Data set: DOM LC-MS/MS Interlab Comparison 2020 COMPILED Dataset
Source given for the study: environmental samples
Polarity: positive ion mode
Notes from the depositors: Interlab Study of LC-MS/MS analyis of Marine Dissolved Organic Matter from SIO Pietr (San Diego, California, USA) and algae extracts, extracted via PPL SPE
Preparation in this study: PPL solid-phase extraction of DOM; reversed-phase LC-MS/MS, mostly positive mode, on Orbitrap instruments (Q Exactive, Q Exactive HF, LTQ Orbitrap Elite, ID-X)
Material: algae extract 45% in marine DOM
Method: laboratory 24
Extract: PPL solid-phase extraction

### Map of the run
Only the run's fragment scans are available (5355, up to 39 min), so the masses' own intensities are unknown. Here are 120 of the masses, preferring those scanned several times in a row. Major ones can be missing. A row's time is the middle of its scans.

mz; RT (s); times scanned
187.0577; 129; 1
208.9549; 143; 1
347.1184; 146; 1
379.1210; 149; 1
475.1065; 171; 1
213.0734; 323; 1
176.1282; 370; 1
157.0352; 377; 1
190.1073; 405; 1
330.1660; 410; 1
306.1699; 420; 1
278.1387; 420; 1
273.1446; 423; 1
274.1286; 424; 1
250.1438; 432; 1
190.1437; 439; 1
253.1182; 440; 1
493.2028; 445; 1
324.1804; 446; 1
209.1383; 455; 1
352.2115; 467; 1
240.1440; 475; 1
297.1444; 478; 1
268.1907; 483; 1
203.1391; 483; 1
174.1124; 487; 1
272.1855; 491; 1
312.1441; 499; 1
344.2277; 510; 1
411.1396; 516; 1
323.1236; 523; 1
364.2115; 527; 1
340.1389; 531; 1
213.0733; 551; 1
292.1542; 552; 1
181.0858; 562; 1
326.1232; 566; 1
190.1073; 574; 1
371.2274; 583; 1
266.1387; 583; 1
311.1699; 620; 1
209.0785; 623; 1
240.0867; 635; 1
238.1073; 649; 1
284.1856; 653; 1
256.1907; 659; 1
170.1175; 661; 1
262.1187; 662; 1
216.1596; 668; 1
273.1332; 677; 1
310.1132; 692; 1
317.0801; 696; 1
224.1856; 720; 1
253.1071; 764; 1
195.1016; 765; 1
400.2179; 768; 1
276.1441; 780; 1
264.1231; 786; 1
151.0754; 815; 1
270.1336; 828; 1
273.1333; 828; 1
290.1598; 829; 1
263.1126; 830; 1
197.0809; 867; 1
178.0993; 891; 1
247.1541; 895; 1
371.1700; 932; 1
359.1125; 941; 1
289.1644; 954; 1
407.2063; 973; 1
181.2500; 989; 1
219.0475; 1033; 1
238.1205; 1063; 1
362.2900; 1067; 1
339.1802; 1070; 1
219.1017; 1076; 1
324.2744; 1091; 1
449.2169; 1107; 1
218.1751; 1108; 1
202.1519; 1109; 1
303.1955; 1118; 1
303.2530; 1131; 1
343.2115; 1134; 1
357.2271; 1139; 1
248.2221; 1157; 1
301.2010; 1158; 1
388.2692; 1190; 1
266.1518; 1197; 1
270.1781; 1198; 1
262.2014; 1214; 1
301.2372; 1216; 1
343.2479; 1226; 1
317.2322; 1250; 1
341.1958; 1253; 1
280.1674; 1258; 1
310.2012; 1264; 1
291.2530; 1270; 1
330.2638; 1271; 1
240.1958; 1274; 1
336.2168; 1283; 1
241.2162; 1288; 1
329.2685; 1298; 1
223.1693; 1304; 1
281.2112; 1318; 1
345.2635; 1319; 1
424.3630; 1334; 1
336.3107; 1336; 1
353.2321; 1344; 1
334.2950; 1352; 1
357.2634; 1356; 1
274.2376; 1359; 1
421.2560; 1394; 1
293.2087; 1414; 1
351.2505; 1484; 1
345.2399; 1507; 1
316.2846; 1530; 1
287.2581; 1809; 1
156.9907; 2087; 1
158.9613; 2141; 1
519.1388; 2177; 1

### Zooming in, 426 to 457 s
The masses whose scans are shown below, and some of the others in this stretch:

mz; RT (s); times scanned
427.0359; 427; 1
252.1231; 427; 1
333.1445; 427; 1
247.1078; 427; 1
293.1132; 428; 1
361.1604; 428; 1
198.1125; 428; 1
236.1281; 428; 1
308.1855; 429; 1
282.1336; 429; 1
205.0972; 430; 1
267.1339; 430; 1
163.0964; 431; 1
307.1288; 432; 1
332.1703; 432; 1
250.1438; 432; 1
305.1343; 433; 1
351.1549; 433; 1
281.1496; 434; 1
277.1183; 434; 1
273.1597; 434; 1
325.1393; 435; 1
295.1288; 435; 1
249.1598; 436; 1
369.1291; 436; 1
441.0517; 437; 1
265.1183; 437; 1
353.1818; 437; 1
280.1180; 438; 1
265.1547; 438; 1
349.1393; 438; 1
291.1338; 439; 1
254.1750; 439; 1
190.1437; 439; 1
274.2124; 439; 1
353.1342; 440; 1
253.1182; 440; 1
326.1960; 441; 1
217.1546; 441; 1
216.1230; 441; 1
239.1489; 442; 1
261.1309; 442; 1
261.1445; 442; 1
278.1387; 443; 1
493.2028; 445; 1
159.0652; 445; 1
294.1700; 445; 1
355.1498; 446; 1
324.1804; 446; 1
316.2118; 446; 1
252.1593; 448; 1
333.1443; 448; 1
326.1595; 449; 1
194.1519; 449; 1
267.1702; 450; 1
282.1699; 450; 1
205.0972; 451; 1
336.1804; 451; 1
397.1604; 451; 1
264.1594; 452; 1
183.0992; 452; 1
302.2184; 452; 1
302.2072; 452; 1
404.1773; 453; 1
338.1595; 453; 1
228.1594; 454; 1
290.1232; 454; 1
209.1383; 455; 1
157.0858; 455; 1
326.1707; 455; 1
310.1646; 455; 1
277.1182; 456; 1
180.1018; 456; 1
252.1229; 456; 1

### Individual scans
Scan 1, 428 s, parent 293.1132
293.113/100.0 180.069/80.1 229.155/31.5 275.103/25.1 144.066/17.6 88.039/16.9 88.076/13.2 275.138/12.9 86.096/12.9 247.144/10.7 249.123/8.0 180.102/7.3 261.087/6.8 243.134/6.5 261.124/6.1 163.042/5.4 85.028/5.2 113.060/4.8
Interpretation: Tentative composition C14H17N2O5+.
Peak formulas, by exact mass: 85.028 = C4H5O2+; 86.096 = C5H12N+; 88.039 = C3H6NO2+; 88.076 = C4H10NO+; 113.060 = C6H9O2+ (C8H8N2O3 lost); 144.066 = C6H10NO3+ (C8H7NO2 lost); 180.069 = C12H8N2+•; 180.102 = C10H14NO2+ (C4H3NO3 lost); 249.123 = C13H17N2O3+ (CO2 lost); 261.087 = C13H13N2O4+ (CH4O lost); 275.103 = C14H15N2O4+ (H2O lost); 293.113 = precursor

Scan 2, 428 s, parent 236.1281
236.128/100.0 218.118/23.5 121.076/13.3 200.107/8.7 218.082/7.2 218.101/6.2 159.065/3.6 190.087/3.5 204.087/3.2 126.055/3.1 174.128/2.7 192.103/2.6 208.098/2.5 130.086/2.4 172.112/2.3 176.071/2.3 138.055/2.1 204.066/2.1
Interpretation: The ion is C13H18NO3+.
Peak formulas, by exact mass: 126.055 = C6H8NO2+ (C7H10O lost); 130.086 = C6H12NO2+ (C7H6O lost); 138.055 = C7H8NO2+ (C6H10O lost); 172.112 = C12H14N+ (CH2O2 + H2O lost); 174.128 = C12H16N+ (CH2O3 lost); 176.071 = C10H10NO2+ (C3H8O lost); 190.087 = C11H12NO2+ (C2H6O lost); 192.103 = C11H14NO2+ (C2H4O lost); 200.107 = C13H14NO+ (2 H2O lost); 208.098 = C11H14NO3+ (C2H4 lost); 218.118 = C13H16NO2+ (H2O lost); 236.128 = precursor

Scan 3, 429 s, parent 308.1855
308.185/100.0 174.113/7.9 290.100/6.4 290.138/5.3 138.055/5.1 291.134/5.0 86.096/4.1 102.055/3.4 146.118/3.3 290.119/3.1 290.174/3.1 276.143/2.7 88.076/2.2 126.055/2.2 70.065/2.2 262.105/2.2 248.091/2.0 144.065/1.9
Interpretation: Tentative composition C17H26NO4+. The call may need more than this one scan.
Peak formulas, by exact mass: 174.113 = C8H16NO3+ (C9H10O lost); 290.174 = C17H24NO3+ (H2O lost); 308.185 = precursor

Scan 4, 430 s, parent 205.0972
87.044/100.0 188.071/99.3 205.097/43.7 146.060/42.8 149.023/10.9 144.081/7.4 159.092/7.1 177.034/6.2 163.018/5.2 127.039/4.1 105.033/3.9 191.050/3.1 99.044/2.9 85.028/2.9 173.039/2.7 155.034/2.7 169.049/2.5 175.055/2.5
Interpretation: The ion is C11H13N2O2+. Likely class: Indoles and derivatives.
Peak formulas, by exact mass: 87.044 = C4H7O2+ (C7H6N2 lost); 144.081 = C10H10N+ (CH3NO2 lost); 146.060 = C9H8NO+ (C2H5NO lost); 159.092 = C10H11N2+ (CH2O2 lost); 188.071 = C11H10NO2+ (NH3 lost); 205.097 = precursor

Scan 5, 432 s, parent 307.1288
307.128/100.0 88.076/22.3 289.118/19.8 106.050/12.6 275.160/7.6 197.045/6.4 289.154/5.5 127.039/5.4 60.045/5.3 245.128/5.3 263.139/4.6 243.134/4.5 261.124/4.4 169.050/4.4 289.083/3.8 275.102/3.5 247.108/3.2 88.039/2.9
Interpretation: The ion is C15H19N2O5+.
Peak formulas, by exact mass: 60.045 = C2H6NO+; 88.039 = C3H6NO2+; 88.076 = C4H10NO+; 106.050 = C3H8NO3+; 127.039 = C6H7O3+ (C9H12N2O2 lost); 169.050 = C8H9O4+ (C7H10N2O lost); 197.045 = C9H9O5+ (C6H10N2 lost); 245.128 = C14H17N2O2+ (CH2O3 lost); 247.108 = C13H15N2O3+ (C2H4O2 lost); 261.124 = C14H17N2O3+ (CH2O2 lost); 263.139 = C14H19N2O3+ (CO2 lost); 275.102 = C14H15N2O4+ (CH4O lost); 289.118 = C15H17N2O4+ (H2O lost); 307.128 = precursor

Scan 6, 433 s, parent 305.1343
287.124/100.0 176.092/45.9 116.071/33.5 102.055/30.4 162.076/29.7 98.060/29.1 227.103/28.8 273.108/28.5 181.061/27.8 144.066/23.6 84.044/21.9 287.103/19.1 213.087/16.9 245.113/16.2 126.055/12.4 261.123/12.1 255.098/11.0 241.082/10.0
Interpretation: C12H21N2O7+; most likely C12H20N2O7 as [M+H]+. No structure assigned. Likely class: Carboxylic acids and derivatives.
Peak formulas, by exact mass: 84.044 = C4H6NO+; 98.060 = C5H8NO+; 102.055 = C4H8NO2+; 116.071 = C5H10NO2+ (C7H11NO5 lost); 126.055 = C6H8NO2+ (C6H13NO5 lost); 144.066 = C6H10NO3+ (C6H11NO4 lost); 162.076 = C6H12NO4+ (C6H9NO3 lost); 176.092 = C7H14NO4+ (C5H7NO3 lost); 213.087 = C9H13N2O4+ (C3H8O3 lost); 227.103 = C10H15N2O4+ (C2H6O3 lost); 241.082 = C10H13N2O5+; 245.113 = C10H17N2O5+ (C2H4O2 lost); 255.098 = C11H15N2O5+; 273.108 = C11H17N2O6+ (CH4O lost); 287.124 = C12H19N2O6+ (H2O lost)

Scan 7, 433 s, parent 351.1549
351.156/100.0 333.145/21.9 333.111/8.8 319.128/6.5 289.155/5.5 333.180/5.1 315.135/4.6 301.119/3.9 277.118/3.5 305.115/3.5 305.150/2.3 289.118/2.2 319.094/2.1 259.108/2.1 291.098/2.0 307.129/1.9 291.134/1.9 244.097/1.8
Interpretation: The ion is C17H23N2O6+.
Peak formulas, by exact mass: 244.097 = C14H14NO3+ (C3H9NO3 lost); 259.108 = C14H15N2O3+ (C3H8O3 lost); 277.118 = C14H17N2O4+ (C3H6O2 lost); 289.118 = C15H17N2O4+ (C2H6O2 lost); 289.155 = C16H21N2O3+ (CH2O3 lost); 291.098 = C14H15N2O5+ (C3H8O lost); 291.134 = C15H19N2O4+ (C2H4O2 lost); 301.119 = C16H17N2O4+; 305.150 = C16H21N2O4+ (CH2O2 lost); 307.129 = C15H19N2O5+ (C2H4O lost); 315.135 = C17H19N2O4+ (2 H2O lost); 333.145 = C17H21N2O5+ (H2O lost); 351.156 = precursor

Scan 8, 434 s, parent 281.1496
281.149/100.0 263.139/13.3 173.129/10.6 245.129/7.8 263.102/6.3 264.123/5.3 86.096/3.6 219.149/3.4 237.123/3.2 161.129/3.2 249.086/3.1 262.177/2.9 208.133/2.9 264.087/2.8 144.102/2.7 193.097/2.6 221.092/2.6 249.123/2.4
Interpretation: C14H21N2O4+; most likely C14H20N2O4 as [M+H]+. No structure assigned.
Peak formulas, by exact mass: 86.096 = C5H12N+ (C9H9NO4 lost); 144.102 = C7H14NO2+ (C7H7NO2 lost); 161.129 = C7H17N2O2+ (C7H4O2 lost); 173.129 = C8H17N2O2+ (C6H4O2 lost); 193.097 = C10H13N2O2+ (C4H8O2 lost); 208.133 = C12H18NO2+ (C2H3NO2 lost); 219.149 = C13H19N2O+ (CH2O3 lost); 221.092 = C11H13N2O3+ (C3H8O lost); 237.123 = C12H17N2O3+ (C2H4O lost); 245.129 = C14H17N2O2+ (2 H2O lost); 249.123 = C13H17N2O3+ (CH4O lost); 263.139 = C14H19N2O3+ (H2O lost); 264.123 = C14H18NO4+ (NH3 lost); 281.149 = precursor

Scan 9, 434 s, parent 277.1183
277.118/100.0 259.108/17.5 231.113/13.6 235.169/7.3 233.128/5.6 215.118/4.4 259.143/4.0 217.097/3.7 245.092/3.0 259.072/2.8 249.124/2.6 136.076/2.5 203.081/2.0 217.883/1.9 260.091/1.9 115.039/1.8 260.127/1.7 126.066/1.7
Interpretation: The ion is C14H17N2O4+.
Peak formulas, by exact mass: 115.039 = C5H7O3+ (C9H10N2O lost); 136.076 = C8H10NO+ (C6H7NO3 lost); 203.081 = C11H11N2O2+ (C3H6O2 lost); 215.118 = C13H15N2O+ (CH2O3 lost); 217.097 = C12H13N2O2+ (C2H4O2 lost); 231.113 = C13H15N2O2+ (CH2O2 lost); 233.128 = C13H17N2O2+ (CO2 lost); 245.092 = C13H13N2O3+ (CH4O lost); 249.124 = C13H17N2O3+ (CO lost); 259.108 = C14H15N2O3+ (H2O lost); 260.091 = C14H14NO4+ (NH3 lost); 277.118 = precursor

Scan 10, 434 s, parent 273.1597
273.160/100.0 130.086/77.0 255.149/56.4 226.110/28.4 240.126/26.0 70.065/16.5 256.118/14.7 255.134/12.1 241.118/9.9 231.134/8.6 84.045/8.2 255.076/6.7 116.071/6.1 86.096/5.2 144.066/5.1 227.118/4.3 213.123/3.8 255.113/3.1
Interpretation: The ion is C16H21N2O2+.
Peak formulas, by exact mass: 70.065 = C4H8N+; 84.045 = C4H6NO+ (C12H15NO lost); 86.096 = C5H12N+ (C11H9NO2 lost); 116.071 = C5H10NO2+ (C11H11N lost); 130.086 = C6H12NO2+ (C10H9N lost); 226.110 = C14H14N2O+•; 227.118 = C14H15N2O+ (C2H6O lost); 240.126 = C15H16N2O+•; 255.149 = C16H19N2O+ (H2O lost); 273.160 = precursor

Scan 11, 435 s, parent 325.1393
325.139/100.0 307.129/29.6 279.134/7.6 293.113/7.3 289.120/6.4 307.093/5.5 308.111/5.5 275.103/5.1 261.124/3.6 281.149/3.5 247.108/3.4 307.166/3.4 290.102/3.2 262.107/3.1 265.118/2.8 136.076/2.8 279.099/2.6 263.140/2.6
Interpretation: C15H21N2O6+; most likely C15H20N2O6 as [M+H]+. No structure assigned.
Peak formulas, by exact mass: 136.076 = C8H10NO+ (C7H11NO5 lost); 247.108 = C13H15N2O3+ (C2H6O3 lost); 261.124 = C14H17N2O3+ (CH2O2 + H2O lost); 262.107 = C14H16NO4+ (CH5NO2 lost); 263.140 = C14H19N2O3+ (CH2O3 lost); 265.118 = C13H17N2O4+ (C2H4O2 lost); 275.103 = C14H15N2O4+; 279.134 = C14H19N2O4+ (CH2O2 lost); 281.149 = C14H21N2O4+ (CO2 lost); 290.102 = C15H16NO5+ (H2O + NH3 lost); 293.113 = C14H17N2O5+ (CH4O lost); 307.129 = C15H19N2O5+ (H2O lost); 325.139 = precursor

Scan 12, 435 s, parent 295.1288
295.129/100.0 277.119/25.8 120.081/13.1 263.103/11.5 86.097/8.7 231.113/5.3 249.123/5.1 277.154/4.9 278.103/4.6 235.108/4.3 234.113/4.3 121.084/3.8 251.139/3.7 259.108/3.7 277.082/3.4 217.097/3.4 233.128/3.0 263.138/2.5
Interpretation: The ion is C14H19N2O5+.
Peak formulas, by exact mass: 86.097 = C5H12N+; 120.081 = C8H10N+ (C6H9NO5 lost); 217.097 = C12H13N2O2+ (C2H6O3 lost); 231.113 = C13H15N2O2+ (CH2O2 + H2O lost); 233.128 = C13H17N2O2+ (CH2O3 lost); 234.113 = C13H16NO3+ (CH3NO2 lost); 235.108 = C12H15N2O3+ (C2H4O2 lost); 249.123 = C13H17N2O3+ (CH2O2 lost); 251.139 = C13H19N2O3+ (CO2 lost); 259.108 = C14H15N2O3+ (2 H2O lost); 263.103 = C13H15N2O4+ (CH4O lost); 277.119 = C14H17N2O4+ (H2O lost); 278.103 = C14H16NO5+ (NH3 lost); 295.129 = precursor

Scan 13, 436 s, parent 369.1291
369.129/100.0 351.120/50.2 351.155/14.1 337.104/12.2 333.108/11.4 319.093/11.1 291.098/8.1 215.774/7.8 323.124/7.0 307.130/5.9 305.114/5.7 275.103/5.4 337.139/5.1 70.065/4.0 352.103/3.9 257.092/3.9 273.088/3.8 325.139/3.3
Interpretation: C16H21N2O8+; most likely C16H20N2O8 as [M+H]+. No structure assigned.
Peak formulas, by exact mass: 70.065 = C4H8N+; 257.092 = C14H13N2O3+; 273.088 = C14H13N2O4+; 275.103 = C14H15N2O4+ (C2H6O4 lost); 291.098 = C14H15N2O5+ (C2H6O3 lost); 305.114 = C15H17N2O5+ (CH2O2 + H2O lost); 307.130 = C15H19N2O5+ (CH2O3 lost); 319.093 = C15H15N2O6+; 323.124 = C15H19N2O6+ (CH2O2 lost); 325.139 = C15H21N2O6+ (CO2 lost); 333.108 = C16H17N2O6+ (2 H2O lost); 337.104 = C15H17N2O7+ (CH4O lost); 351.120 = C16H19N2O7+ (H2O lost); 352.103 = C16H18NO8+ (NH3 lost); 369.129 = precursor

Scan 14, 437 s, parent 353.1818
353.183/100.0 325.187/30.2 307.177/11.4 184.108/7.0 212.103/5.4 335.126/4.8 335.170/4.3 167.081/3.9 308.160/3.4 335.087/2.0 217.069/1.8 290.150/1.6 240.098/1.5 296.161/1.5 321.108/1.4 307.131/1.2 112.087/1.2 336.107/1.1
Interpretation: The ion is C16H25N4O5+.
Peak formulas, by exact mass: 167.081 = C8H11N2O2+ (C8H14N2O3 lost); 184.108 = C8H14N3O2+ (C8H11NO3 lost); 212.103 = C9H14N3O3+ (C7H11NO2 lost); 240.098 = C10H14N3O4+ (C6H11NO lost); 290.150 = C15H20N3O3+ (CH5NO2 lost); 296.161 = C14H22N3O4+ (C2H3NO lost); 307.177 = C15H23N4O3+ (CH2O2 lost); 308.160 = C15H22N3O4+ (CH3NO lost); 325.187 = C15H25N4O4+ (CO lost); 353.183 = precursor

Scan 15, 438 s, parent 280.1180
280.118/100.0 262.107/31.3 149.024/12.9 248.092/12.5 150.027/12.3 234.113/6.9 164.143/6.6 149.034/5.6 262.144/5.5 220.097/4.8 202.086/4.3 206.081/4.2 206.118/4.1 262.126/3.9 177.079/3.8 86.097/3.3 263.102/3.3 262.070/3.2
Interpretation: The ion is C14H18NO5+. A better scan would help confirm this.
Peak formulas, by exact mass: 86.097 = C5H12N+ (C9H6O5 lost); 149.024 = C8H5O3+ (C6H13NO2 lost); 164.143 = C11H18N+ (C3O5 lost); 177.079 = C10H11NO2+•; 202.086 = C12H12NO2+ (C2H6O3 lost); 206.081 = C11H12NO3+ (C3H6O2 lost); 206.118 = C12H16NO2+ (C2H2O3 lost); 220.097 = C12H14NO3+ (C2H4O2 lost); 234.113 = C13H16NO3+ (CH2O2 lost); 248.092 = C13H14NO4+ (CH4O lost); 262.107 = C14H16NO4+ (H2O lost); 280.118 = precursor

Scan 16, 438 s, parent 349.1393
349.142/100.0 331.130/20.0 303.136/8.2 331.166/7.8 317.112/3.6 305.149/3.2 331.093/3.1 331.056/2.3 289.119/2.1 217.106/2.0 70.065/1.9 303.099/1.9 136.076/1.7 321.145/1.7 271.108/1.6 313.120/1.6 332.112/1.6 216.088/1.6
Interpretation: The ion is C17H21N2O6+.
Peak formulas, by exact mass: 70.065 = C4H8N+; 136.076 = C8H10NO+; 271.108 = C15H15N2O3+ (C2H6O3 lost); 289.119 = C15H17N2O4+ (C2H4O2 lost); 303.099 = C15H15N2O5+ (C2H6O lost); 305.149 = C16H21N2O4+ (CO2 lost); 317.112 = C16H17N2O5+ (CH4O lost); 321.145 = C16H21N2O5+ (CO lost); 331.130 = C17H19N2O5+ (H2O lost); 349.142 = precursor

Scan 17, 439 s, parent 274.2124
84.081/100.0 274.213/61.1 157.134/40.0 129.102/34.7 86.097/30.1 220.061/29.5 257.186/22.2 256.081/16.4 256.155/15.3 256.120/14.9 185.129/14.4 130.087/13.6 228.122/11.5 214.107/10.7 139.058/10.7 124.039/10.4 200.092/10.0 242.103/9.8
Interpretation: C13H28N3O3+; most likely C13H27N3O3 as [M+H]+. No structure assigned. Likely class: Carboxylic acids and derivatives.
Peak formulas, by exact mass: 84.081 = C5H10N+ (C8H18N2O3 lost); 86.097 = C5H12N+ (C8H16N2O3 lost); 124.039 = C6H6NO2+; 129.102 = C6H13N2O+ (C7H15NO2 lost); 130.087 = C6H12NO2+ (C7H16N2O lost); 157.134 = C8H17N2O+ (C5H11NO2 lost); 185.129 = C9H17N2O2+ (C4H11NO lost); 257.186 = C13H25N2O3+ (NH3 lost); 274.213 = precursor

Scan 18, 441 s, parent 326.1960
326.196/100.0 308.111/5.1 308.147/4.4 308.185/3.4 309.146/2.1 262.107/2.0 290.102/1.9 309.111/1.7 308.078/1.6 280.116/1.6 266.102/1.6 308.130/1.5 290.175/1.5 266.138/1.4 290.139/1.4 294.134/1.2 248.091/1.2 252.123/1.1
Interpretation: Losses from the precursor: H2O to 308.185, 2 H2O to 290.175.

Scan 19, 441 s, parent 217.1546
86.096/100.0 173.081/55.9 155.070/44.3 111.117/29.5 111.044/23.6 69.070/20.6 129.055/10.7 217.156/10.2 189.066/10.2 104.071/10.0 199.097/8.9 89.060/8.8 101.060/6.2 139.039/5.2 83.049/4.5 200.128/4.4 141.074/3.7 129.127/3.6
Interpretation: C10H21N2O3+; most likely C10H20N2O3 as [M+H]+. No structure assigned. Likely class: Carboxylic acids and derivatives.
Peak formulas, by exact mass: 69.070 = C5H9+ (C5H12N2O3 lost); 83.049 = C5H7O+ (C5H14N2O2 lost); 86.096 = C5H12N+ (C5H9NO3 lost); 89.060 = C4H9O2+ (C6H12N2O lost); 101.060 = C5H9O2+ (C5H12N2O lost); 104.071 = C4H10NO2+ (C6H11NO lost); 111.044 = C6H7O2+; 111.117 = C8H15+ (C2H6N2O3 lost); 129.055 = C6H9O3+ (C4H12N2 lost); 200.128 = C10H18NO3+ (NH3 lost); 217.156 = precursor

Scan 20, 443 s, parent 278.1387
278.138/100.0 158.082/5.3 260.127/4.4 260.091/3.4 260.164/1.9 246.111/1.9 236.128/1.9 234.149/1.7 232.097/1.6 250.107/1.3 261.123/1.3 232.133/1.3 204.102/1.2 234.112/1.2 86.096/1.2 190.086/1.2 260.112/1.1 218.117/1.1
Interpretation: The ion is C15H20NO4+.
Peak formulas, by exact mass: 86.096 = C5H12N+ (C10H8O4 lost); 158.082 = C7H12NO3+ (C8H8O lost); 190.086 = C11H12NO2+ (C4H8O2 lost); 204.102 = C12H14NO2+ (C3H6O2 lost); 218.117 = C13H16NO2+ (C2H4O2 lost); 232.097 = C13H14NO3+ (C2H6O lost); 232.133 = C14H18NO2+ (CH2O2 lost); 234.112 = C13H16NO3+ (C2H4O lost); 234.149 = C14H20NO2+ (CO2 lost); 236.128 = C13H18NO3+ (C2H2O lost); 250.107 = C13H16NO4+ (C2H4 lost); 278.138 = precursor

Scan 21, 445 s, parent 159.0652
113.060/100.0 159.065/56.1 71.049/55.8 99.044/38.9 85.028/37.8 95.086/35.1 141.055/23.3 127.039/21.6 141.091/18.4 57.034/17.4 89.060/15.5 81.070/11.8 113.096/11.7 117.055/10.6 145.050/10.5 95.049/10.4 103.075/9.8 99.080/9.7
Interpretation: Level 4: C7H11O4+.
Peak formulas, by exact mass: 57.034 = C3H5O+ (C4H6O3 lost); 71.049 = C4H7O+ (C3H4O3 lost); 81.070 = C6H9+ (CH2O4 lost); 85.028 = C4H5O2+ (C3H6O2 lost); 89.060 = C4H9O2+ (C3H2O2 lost); 95.049 = C6H7O+ (CH2O2 + H2O lost); 99.044 = C5H7O2+ (C2H4O2 lost); 103.075 = C5H11O2+ (C2O2 lost); 113.060 = C6H9O2+ (CH2O2 lost); 117.055 = C5H9O3+ (C2H2O lost); 127.039 = C6H7O3+ (CH4O lost); 141.055 = C7H9O3+ (H2O lost); 145.050 = C6H9O4+ (CH2 lost); 159.065 = precursor

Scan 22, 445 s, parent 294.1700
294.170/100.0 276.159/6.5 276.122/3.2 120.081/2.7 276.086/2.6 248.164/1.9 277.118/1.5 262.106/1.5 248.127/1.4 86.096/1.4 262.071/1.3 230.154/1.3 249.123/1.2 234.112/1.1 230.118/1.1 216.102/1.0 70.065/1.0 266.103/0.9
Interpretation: The ion is C16H24NO4+.
Peak formulas, by exact mass: 70.065 = C4H8N+; 86.096 = C5H12N+; 120.081 = C8H10N+ (C8H14O4 lost); 216.102 = C13H14NO2+; 230.118 = C14H16NO2+; 230.154 = C15H20NO+ (CH2O2 + H2O lost); 234.112 = C13H16NO3+ (C3H8O lost); 248.164 = C15H22NO2+ (CH2O2 lost); 276.159 = C16H22NO3+ (H2O lost); 294.170 = precursor

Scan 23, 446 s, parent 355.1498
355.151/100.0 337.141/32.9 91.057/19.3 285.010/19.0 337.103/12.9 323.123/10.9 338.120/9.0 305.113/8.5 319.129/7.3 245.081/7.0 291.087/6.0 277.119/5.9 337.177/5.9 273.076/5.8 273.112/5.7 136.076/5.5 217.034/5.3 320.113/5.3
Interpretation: Tentative composition C16H23N2O7+.
Peak formulas, by exact mass: 136.076 = C8H10NO+; 217.034 = C8H9O7+ (C8H14N2 lost); 245.081 = C14H13O4+; 273.076 = C15H13O5+; 277.119 = C14H17N2O4+ (C2H6O3 lost); 291.087 = C15H15O6+; 305.113 = C15H17N2O5+; 319.129 = C16H19N2O5+ (2 H2O lost); 320.113 = C16H18NO6+ (H2O + NH3 lost); 337.141 = C16H21N2O6+ (H2O lost); 355.151 = precursor

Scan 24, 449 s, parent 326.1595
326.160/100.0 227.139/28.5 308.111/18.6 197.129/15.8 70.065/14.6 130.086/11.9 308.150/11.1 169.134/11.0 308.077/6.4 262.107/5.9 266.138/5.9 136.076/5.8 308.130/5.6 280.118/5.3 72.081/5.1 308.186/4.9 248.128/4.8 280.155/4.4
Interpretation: The ion is C16H24NO6+. A better scan would help confirm this.

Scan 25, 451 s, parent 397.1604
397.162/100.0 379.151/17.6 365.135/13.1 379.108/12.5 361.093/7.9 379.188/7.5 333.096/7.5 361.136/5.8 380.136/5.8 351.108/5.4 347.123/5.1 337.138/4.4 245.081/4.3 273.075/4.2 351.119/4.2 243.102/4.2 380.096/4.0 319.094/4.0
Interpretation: Losses from the precursor: H2O to 379.151, CH4O to 365.135, C2H6O to 351.119.

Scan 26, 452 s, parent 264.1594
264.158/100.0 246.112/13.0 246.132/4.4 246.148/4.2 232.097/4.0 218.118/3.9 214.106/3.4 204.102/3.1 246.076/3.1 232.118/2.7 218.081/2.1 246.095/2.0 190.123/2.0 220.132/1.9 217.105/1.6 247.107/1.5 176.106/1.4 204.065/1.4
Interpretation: C15H22NO3+; most likely C15H21NO3 as [M+H]+. No structure assigned.

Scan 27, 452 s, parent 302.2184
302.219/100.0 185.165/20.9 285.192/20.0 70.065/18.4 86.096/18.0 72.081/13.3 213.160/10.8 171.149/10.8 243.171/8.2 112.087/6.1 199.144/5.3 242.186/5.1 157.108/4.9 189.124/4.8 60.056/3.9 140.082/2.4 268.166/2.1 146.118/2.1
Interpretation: C13H28N5O3+; most likely C13H27N5O3 as [M+H]+. No structure assigned. Likely class: Carboxylic acids and derivatives.
Peak formulas, by exact mass: 70.065 = C4H8N+; 72.081 = C4H10N+; 86.096 = C5H12N+; 112.087 = C5H10N3+ (C8H18N2O3 lost); 140.082 = C6H10N3O+ (C7H18N2O2 lost); 146.118 = C7H16NO2+ (C6H12N4O lost); 157.108 = C6H13N4O+ (C7H15NO2 lost); 171.149 = C9H19N2O+ (C4H9N3O2 lost); 185.165 = C10H21N2O+ (C3H7N3O2 lost); 189.124 = C8H17N2O3+ (C5H11N3 lost); 199.144 = C10H19N2O2+ (C3H9N3O lost); 213.160 = C11H21N2O2+ (C2H7N3O lost); 242.186 = C12H24N3O2+ (CH4N2O lost); 243.171 = C12H23N2O3+ (CH5N3 lost); 285.192 = C13H25N4O3+ (NH3 lost); 302.219 = precursor

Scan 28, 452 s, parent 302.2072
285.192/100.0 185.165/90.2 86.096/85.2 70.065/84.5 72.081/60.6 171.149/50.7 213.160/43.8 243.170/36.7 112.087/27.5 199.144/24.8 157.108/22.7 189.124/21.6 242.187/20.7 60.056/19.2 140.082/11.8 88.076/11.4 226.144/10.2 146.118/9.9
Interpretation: C14H28N3O4+; most likely C14H27N3O4 as [M+H]+. No structure assigned. A better scan would help confirm this.
Chance of each structure for C14H27N3O4 [M+H]+: 0.07 Leu-Val-Ala, CC(C)CC(N)C(=O)NC(C(=O)NC(C)C(=O)O)C(C)C; 0.06 Val-Leu-Ala, CC(C)CC(NC(=O)C(N)C(C)C)C(=O)NC(C)C(=O)O; 0.06 Val-Ile-Ala, CCC(C)C(NC(=O)C(N)C(C)C)C(=O)NC(C)C(=O)O; 0.05 Ile-Val-Ala, CCC(C)C(N)C(=O)NC(C(=O)NC(C)C(=O)O)C(C)C; 0.76 not listed
Peak formulas, by exact mass: 70.065 = C4H8N+; 72.081 = C4H10N+; 86.096 = C5H12N+; 88.076 = C4H10NO+; 112.087 = C5H10N3+ (C9H18O4 lost); 140.082 = C6H10N3O+ (C8H18O3 lost); 146.118 = C7H16NO2+ (C7H12N2O2 lost); 171.149 = C9H19N2O+ (C5H9NO3 lost); 185.165 = C10H21N2O+ (C4H7NO3 lost); 189.124 = C8H17N2O3+ (C6H11NO lost); 199.144 = C10H19N2O2+ (C4H9NO2 lost); 213.160 = C11H21N2O2+ (C3H7NO2 lost); 226.144 = C12H20NO3+ (C2H8N2O lost); 242.187 = C12H24N3O2+ (C2H4O2 lost); 243.170 = C12H23N2O3+ (C2H5NO lost)

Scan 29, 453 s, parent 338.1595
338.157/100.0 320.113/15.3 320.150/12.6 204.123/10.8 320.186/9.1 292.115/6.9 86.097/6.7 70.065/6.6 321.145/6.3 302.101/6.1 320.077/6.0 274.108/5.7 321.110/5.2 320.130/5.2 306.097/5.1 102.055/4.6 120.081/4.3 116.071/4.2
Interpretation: Tentative composition C17H24NO6+. Another ion of the same compound would help confirm this.
Peak formulas, by exact mass: 70.065 = C4H8N+; 86.097 = C5H12N+; 102.055 = C4H8NO2+; 116.071 = C5H10NO2+; 120.081 = C8H10N+; 204.123 = C9H18NO4+ (C8H6O2 lost); 274.108 = C15H16NO4+; 320.150 = C17H22NO5+ (H2O lost); 338.157 = precursor

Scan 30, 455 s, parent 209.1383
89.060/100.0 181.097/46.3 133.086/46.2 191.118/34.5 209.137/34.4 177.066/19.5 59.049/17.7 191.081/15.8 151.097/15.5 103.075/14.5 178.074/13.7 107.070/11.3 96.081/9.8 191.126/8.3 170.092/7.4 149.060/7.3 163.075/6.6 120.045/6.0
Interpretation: C9H21O5+; most likely C9H20O5 as [M+H]+. No structure assigned. Likely class: Organooxygen compounds.
Peak formulas, by exact mass: 59.049 = C3H7O+ (C6H14O4 lost); 89.060 = C4H9O2+ (C5H12O3 lost); 103.075 = C5H11O2+ (C4H10O3 lost); 107.070 = C4H11O3+ (C5H10O2 lost); 133.086 = C6H13O3+ (C3H8O2 lost); 151.097 = C6H15O4+ (C3H6O lost); 209.137 = precursor

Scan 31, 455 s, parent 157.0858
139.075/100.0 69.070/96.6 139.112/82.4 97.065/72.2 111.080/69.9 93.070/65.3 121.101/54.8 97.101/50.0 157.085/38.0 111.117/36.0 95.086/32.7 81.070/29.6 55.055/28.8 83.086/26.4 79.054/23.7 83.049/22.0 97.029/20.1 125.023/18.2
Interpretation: C8H13O3+; most likely C8H12O3 as [M+H]+. No structure assigned.
Peak formulas, by exact mass: 55.055 = C4H7+ (C4H6O3 lost); 69.070 = C5H9+ (C3H4O3 lost); 79.054 = C6H7+ (C2H6O3 lost); 81.070 = C6H9+ (C2H4O3 lost); 83.049 = C5H7O+ (C3H6O2 lost); 83.086 = C6H11+ (C2H2O3 lost); 93.070 = C7H9+ (CH2O2 + H2O lost); 95.086 = C7H11+ (CH2O3 lost); 97.029 = C5H5O2+ (C3H8O lost); 97.065 = C6H9O+ (C2H4O2 lost); 111.080 = C7H11O+ (CH2O2 lost); 139.075 = C8H11O2+ (H2O lost); 157.085 = precursor

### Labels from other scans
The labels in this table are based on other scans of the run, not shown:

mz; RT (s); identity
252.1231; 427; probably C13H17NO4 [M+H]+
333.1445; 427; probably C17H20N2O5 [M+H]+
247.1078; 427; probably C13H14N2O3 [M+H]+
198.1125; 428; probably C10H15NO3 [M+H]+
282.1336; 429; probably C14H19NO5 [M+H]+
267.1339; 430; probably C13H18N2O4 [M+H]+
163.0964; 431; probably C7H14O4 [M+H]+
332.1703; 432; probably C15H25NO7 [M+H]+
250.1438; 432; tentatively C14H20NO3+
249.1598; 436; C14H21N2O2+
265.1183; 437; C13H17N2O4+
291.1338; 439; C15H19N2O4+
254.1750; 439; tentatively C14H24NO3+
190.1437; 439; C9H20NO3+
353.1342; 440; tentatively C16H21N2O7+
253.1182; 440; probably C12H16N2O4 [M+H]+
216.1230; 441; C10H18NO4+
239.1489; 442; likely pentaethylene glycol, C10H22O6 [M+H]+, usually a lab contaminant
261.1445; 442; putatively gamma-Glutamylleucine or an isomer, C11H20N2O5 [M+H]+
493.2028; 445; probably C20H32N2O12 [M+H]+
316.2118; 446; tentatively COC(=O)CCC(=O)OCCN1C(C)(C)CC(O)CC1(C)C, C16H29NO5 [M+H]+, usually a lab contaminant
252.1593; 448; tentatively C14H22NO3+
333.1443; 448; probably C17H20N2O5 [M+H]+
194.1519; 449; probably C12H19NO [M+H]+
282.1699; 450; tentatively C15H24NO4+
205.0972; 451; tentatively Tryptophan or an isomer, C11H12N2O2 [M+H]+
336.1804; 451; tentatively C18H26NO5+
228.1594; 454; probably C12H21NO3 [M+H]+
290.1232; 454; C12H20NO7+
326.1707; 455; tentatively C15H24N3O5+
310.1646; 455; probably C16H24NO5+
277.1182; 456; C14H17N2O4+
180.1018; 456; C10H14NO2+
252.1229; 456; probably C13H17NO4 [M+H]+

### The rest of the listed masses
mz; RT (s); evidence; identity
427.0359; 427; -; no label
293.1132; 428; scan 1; tentatively C14H17N2O5+
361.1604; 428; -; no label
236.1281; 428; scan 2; C13H18NO3+
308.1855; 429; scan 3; tentatively C17H26NO4+
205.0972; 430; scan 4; C11H13N2O2+
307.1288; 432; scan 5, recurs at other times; C15H19N2O5+ (perhaps background, or a peak's tail)
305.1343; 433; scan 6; probably C12H20N2O7 [M+H]+
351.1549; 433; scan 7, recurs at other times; C17H23N2O6+ (perhaps background, or a peak's tail)
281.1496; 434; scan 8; probably C14H20N2O4 [M+H]+
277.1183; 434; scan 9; C14H17N2O4+
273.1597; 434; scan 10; C16H21N2O2+
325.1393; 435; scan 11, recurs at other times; probably C15H20N2O6 [M+H]+ (perhaps background, or a peak's tail)
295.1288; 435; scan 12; C14H19N2O5+
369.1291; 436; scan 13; probably C16H20N2O8 [M+H]+
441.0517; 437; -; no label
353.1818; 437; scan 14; C16H25N4O5+
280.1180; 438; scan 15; probably C14H18NO5+
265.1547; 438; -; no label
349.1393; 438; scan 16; C17H21N2O6+
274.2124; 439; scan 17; probably C13H27N3O3 [M+H]+
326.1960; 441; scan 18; no label
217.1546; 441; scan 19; probably C10H20N2O3 [M+H]+
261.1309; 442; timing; probably [M+Na]+ of the molecule that gives 239.1489 (likely pentaethylene glycol), usually a lab contaminant
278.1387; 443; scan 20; C15H20NO4+
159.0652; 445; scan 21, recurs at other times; C7H11O4+ (perhaps background, or a peak's tail)
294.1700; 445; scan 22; C16H24NO4+
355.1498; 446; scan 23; tentatively C16H23N2O7+
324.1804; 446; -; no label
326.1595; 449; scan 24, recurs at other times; probably C16H24NO6+ (perhaps background, or a peak's tail)
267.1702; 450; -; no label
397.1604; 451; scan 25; no label
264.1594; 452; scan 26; probably C15H21NO3 [M+H]+
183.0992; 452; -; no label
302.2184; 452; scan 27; probably C13H27N5O3 [M+H]+
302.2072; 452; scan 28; probably C14H27N3O4 [M+H]+
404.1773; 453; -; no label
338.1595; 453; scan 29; tentatively C17H24NO6+
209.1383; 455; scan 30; probably C9H20O5 [M+H]+
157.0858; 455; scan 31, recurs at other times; probably C8H12O3 [M+H]+ (perhaps background, or a peak's tail)

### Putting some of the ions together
- At 442 s, 2 masses probably come from one molecule, likely pentaethylene glycol (C10H22O6), usually a lab contaminant: 239.1489 [M+H]+ and 261.1309 [M+Na]+.